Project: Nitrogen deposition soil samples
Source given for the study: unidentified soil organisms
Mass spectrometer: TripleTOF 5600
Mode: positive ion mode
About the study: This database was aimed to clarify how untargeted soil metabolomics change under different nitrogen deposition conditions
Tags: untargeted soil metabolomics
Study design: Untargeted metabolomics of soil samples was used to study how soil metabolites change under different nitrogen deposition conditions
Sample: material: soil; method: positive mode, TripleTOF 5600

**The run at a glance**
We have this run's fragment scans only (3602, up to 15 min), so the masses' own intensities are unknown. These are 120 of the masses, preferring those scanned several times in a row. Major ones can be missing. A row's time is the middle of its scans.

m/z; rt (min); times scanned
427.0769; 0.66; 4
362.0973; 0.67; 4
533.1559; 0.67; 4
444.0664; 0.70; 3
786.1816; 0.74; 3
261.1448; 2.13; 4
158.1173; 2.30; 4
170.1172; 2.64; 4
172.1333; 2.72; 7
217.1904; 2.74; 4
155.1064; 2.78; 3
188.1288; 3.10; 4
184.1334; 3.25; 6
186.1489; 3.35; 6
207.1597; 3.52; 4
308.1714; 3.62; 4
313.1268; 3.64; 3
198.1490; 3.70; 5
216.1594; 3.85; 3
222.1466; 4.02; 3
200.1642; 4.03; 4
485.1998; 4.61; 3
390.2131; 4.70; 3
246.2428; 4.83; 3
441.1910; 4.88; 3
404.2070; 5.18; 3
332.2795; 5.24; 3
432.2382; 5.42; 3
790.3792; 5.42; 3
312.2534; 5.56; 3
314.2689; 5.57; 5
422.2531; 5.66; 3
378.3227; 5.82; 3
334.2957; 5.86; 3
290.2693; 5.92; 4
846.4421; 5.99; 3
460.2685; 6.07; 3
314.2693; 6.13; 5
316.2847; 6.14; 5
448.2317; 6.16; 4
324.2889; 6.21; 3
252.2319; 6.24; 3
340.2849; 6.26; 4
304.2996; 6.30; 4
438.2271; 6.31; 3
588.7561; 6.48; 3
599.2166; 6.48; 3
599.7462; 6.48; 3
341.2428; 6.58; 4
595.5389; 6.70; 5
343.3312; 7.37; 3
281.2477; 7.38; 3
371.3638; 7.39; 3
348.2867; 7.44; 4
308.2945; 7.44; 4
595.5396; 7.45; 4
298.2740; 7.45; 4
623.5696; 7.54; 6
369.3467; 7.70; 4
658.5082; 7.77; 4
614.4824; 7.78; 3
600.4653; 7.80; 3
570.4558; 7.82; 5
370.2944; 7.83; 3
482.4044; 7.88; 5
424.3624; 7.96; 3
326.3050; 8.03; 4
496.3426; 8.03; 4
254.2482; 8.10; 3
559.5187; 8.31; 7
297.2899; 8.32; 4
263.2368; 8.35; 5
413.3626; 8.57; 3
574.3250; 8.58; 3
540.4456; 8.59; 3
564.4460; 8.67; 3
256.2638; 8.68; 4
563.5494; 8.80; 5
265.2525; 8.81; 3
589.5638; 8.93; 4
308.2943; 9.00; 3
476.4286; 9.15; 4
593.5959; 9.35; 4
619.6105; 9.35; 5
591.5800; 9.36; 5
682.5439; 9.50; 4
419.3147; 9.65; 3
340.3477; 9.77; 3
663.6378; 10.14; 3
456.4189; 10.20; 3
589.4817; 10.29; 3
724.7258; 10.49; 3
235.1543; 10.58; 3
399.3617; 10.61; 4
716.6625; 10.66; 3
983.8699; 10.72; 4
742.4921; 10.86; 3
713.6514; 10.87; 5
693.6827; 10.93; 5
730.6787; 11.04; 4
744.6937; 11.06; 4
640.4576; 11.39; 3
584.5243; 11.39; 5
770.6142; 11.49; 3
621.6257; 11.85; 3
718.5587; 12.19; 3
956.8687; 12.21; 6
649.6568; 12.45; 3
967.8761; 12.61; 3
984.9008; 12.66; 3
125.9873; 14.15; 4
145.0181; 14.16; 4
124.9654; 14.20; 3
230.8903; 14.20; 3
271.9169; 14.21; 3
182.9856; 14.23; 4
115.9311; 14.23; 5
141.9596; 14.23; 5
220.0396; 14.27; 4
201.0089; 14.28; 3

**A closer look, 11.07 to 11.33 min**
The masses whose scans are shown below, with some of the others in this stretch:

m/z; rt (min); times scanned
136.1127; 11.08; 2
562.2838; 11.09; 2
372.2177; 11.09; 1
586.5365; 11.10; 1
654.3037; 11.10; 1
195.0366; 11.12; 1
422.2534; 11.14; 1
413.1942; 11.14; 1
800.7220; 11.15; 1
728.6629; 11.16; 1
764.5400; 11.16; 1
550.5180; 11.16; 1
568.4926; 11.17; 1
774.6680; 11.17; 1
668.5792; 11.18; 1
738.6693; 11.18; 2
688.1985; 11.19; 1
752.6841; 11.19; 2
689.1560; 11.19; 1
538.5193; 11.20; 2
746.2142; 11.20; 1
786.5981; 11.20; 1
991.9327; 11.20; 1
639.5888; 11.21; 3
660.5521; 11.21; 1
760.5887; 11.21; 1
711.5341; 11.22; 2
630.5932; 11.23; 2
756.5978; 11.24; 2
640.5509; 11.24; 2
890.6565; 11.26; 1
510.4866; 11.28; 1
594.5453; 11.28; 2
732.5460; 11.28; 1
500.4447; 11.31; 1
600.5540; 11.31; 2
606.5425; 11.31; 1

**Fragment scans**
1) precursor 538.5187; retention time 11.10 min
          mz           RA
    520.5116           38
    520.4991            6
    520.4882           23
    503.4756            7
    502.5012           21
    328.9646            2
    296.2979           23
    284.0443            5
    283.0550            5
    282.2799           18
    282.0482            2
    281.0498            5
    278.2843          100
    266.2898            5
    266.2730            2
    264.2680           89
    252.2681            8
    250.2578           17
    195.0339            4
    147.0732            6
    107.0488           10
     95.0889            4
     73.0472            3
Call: Fragments are those of a ceramide. Mass fits Cer 34:1;O2, C34H67NO3, as [M+H]+.
Annotated peaks:
- 520.5116 = C34H66NO2+ loss of H2O
- 502.5012 = C34H64NO+ loss of 2 H2O
- 296.2979 = C19H38NO+
- 282.2799 = C18H36NO+
- 278.2843 = C19H36N+
- 264.2680 = C18H34N+
- 252.2681 = C17H34N+
- 107.0488 = C7H7O+

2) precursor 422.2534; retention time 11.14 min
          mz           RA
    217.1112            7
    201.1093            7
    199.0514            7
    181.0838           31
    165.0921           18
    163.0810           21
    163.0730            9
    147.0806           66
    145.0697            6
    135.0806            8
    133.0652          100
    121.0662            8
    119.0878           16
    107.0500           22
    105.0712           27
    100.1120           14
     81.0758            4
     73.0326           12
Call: C23H36NO6+; most likely C23H32O6 as [M+NH4]+. No structure assigned. Confidence 0.94.
Annotated peaks:
- 165.0921 = C10H13O2+
- 147.0806 = C10H11O+
- 135.0806 = C9H11O+
- 133.0652 = C9H9O+
- 121.0662 = C8H9O+
- 107.0500 = C7H7O+
- 105.0712 = C8H9+

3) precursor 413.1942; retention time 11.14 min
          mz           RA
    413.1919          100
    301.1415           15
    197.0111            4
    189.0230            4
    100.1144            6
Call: Tentative composition C22H30NaO6+. Confidence 0.52.

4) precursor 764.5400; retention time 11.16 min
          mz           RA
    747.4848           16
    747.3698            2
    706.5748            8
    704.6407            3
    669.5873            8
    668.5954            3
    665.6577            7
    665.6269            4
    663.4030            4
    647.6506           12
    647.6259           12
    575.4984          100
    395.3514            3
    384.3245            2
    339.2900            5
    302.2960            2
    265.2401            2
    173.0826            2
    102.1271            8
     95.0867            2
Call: phosphatidylglycerol (or its isomer BMP); PG 34:2; C40H75O10P; [M+NH4]+.
Annotated peaks:
- 339.2900 = C21H39O3+
- 102.1271 = C6H16N+

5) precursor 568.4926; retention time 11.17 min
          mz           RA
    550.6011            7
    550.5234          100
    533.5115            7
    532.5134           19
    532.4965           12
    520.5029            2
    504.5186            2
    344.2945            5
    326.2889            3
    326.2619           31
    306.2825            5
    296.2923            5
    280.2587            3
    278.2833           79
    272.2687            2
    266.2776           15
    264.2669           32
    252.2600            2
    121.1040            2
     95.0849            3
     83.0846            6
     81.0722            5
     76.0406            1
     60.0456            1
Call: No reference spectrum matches. No formula scored well. Losses from the precursor: HCl to 532.5134. Small ions: 83.0846 C6H11+.

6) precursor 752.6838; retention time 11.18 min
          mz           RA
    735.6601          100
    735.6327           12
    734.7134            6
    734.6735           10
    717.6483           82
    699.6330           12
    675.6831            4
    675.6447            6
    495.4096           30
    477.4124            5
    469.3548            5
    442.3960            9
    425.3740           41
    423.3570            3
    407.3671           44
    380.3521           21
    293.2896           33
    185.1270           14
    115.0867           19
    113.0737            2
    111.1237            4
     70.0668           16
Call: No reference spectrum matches. Tentative formulas, best first: C45H90N3O5+ 0.17. Losses from the precursor: NH3 to 735.6601, H2O to 734.6735, H2O + NH3 to 717.6483. Small ions: 115.0867 C5H11N2O+.

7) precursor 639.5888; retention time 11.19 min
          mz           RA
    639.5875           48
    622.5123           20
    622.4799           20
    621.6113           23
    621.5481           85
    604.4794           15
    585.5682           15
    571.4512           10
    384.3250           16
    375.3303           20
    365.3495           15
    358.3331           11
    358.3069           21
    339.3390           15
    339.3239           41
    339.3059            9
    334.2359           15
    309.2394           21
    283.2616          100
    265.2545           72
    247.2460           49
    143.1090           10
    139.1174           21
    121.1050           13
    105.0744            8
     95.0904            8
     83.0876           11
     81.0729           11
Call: Tentative composition C40H79O5+. This scan alone may not settle the call.

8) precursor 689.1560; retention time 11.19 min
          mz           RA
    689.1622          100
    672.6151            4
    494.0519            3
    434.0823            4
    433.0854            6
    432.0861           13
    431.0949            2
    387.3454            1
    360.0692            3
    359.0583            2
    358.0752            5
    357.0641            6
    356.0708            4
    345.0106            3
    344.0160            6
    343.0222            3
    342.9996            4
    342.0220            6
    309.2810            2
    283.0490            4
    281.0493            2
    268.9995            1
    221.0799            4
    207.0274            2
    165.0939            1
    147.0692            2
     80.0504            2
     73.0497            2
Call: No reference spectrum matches. Tentative formulas, best first: C22H34N4O19P+ 0.10. Small ions: 80.0504 C5H6N+.

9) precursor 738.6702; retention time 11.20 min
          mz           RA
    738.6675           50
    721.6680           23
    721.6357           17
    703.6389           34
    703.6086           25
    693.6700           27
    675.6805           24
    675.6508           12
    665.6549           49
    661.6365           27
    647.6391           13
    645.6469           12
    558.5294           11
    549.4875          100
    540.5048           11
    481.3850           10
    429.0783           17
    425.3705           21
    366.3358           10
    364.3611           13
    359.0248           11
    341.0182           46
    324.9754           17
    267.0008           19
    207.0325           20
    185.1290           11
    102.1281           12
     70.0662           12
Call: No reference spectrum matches. No formula scored well. Losses from the precursor: H2O + NH3 to 703.6389. Small ions: 102.1281 C6H16N+, 70.0662 C4H8N+.

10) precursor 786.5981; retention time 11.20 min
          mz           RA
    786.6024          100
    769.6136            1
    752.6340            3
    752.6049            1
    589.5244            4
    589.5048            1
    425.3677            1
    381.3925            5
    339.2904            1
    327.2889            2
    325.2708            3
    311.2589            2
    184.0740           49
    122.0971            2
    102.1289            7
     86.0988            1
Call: [M+H]+ of PC 36:2, C44H84NO8P (rule-based lipid annotation).
Annotated peaks:
- 786.6024 = C44H85NO8P+ (precursor)
- 589.5244 = C38H69O4+
- 325.2708 = C20H37O3+
- 184.0740 = C5H15NO4P+
- 102.1289 = C6H16N+

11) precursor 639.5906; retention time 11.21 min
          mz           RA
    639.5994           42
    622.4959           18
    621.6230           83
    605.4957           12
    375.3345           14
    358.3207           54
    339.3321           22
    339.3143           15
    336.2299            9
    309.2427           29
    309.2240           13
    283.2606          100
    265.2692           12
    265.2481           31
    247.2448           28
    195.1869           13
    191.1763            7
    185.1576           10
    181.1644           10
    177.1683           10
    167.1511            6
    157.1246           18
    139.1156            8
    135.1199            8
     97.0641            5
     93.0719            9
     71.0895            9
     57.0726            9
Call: Tentative composition C40H79O5+.

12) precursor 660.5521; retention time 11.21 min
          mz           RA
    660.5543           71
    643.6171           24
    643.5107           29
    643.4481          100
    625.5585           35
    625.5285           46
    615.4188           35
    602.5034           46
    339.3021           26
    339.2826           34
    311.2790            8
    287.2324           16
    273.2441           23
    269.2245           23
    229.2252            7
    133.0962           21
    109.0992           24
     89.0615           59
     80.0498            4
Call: Tentative composition C41H74NO5+. This scan alone may not settle the call.

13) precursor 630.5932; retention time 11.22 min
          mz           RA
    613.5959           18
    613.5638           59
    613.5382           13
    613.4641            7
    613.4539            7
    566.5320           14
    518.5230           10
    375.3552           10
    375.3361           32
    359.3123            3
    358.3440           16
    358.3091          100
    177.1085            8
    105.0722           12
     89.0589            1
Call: Tentative composition C40H76N3O2+. Confidence 0.81.
Annotated peaks:
- 613.5638 = C40H73N2O2+ loss of NH3
- 566.5320 = C39H68NO+
- 375.3361 = C24H43N2O+
- 358.3091 = C24H40NO+

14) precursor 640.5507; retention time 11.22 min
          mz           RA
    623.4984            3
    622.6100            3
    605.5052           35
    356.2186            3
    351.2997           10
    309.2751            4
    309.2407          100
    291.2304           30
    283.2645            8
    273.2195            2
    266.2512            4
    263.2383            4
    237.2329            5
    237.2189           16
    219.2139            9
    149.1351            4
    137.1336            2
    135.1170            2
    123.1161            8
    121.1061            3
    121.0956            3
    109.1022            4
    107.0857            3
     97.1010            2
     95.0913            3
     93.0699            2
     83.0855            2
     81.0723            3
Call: C38H74NO6+; most likely C38H70O6 as [M+NH4]+. No structure assigned. Confidence 0.88.
Annotated peaks:
- 309.2407 = C19H33O3+
- 291.2304 = C19H31O2+
- 283.2645 = C18H35O2+
- 123.1161 = C9H15+
- 109.1022 = C8H13+

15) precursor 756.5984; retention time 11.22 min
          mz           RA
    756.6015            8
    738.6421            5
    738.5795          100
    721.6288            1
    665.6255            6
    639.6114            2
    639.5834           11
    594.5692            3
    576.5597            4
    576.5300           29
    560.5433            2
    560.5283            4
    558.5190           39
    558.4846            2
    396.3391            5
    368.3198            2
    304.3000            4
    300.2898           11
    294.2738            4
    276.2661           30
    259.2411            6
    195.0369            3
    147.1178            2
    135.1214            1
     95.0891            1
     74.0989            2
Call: Composition C43H82NO9+; not identified further. Confidence 1.00.
Annotated peaks:
- 756.6015 = C43H82NO9+ (precursor)
- 576.5300 = C37H70NO3+
- 304.3000 = C21H38N+
- 300.2898 = C18H38NO2+
- 276.2661 = C19H34N+
- 259.2411 = C19H31+

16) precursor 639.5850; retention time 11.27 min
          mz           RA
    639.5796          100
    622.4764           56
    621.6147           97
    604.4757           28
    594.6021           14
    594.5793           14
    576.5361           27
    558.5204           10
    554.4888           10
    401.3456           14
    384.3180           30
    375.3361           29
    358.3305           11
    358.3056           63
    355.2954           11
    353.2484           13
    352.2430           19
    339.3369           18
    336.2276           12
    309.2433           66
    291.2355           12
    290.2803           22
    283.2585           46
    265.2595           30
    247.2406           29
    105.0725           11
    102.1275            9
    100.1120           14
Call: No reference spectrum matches. No formula scored well. Small ions: 102.1275 C6H16N+, 100.1120 C6H14N+.

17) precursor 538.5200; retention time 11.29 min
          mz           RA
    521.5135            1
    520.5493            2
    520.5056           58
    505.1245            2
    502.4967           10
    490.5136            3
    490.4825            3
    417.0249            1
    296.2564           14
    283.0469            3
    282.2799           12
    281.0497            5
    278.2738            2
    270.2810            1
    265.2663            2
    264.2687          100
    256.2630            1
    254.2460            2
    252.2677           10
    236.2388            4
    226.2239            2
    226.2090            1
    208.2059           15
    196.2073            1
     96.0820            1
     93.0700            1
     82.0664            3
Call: Cer 18:1;O2/16:0, C34H67NO3, [M+H]+; ceramide by its class-specific fragments.
Annotated peaks:
- 520.5056 = C34H66NO2+ loss of H2O
- 502.4967 = C34H64NO+ loss of 2 H2O
- 296.2564 = C18H34NO2+
- 282.2799 = C18H36NO+
- 264.2687 = C18H34N+
- 252.2677 = C17H34N+
- 236.2388 = C16H30N+
- 208.2059 = C14H26N+

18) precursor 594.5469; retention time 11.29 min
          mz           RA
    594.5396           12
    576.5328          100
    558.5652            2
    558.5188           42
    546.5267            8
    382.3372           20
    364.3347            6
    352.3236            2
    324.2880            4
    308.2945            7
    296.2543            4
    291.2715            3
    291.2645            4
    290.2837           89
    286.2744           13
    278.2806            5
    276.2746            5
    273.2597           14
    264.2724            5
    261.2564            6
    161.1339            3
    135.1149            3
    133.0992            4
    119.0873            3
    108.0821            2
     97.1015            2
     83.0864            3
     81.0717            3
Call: Likely the lipid Cer 37:2;O3 (C37H71NO4, [M+H]+). Confidence 0.86.
Annotated peaks:
- 594.5396 = C37H72NO4+ (precursor)
- 576.5328 = C37H70NO3+ loss of H2O
- 546.5267 = C36H68NO2+ loss of CH4O2
- 308.2945 = C20H38NO+
- 290.2837 = C20H36N+
- 286.2744 = C17H36NO2+
- 273.2597 = C20H33+
- 261.2564 = C19H33+

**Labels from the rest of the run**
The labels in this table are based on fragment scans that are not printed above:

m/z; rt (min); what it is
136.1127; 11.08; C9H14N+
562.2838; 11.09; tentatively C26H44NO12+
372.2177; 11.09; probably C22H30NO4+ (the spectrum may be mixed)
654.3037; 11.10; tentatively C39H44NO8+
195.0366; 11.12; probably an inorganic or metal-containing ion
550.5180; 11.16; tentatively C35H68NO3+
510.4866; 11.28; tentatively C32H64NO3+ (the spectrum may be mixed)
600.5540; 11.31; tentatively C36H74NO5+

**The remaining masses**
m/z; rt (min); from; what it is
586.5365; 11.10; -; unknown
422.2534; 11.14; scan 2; probably C23H32O6 [M+NH4]+
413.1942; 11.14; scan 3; tentatively C22H30NaO6+
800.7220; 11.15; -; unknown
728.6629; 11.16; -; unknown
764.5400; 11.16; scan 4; PG 34:2 or its isomer BMP, C40H75O10P [M+NH4]+
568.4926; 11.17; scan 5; unknown
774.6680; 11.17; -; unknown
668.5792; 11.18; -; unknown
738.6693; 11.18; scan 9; unknown
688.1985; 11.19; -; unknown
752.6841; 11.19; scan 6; unknown
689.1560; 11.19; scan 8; unknown
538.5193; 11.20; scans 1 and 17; Cer 34:1;O2, C34H67NO3 [M+H]+
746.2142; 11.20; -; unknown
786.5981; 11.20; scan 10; PC 36:2, C44H84NO8P [M+H]+
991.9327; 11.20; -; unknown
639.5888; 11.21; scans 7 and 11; tentatively C40H79O5+
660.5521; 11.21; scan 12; tentatively C41H74NO5+
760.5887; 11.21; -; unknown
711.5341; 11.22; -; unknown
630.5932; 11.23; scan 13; tentatively C40H76N3O2+
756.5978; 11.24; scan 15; C43H82NO9+
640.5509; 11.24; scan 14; probably C38H70O6 [M+NH4]+
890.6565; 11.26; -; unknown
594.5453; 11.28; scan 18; likely Cer 37:2;O3, C37H71NO4 [M+H]+
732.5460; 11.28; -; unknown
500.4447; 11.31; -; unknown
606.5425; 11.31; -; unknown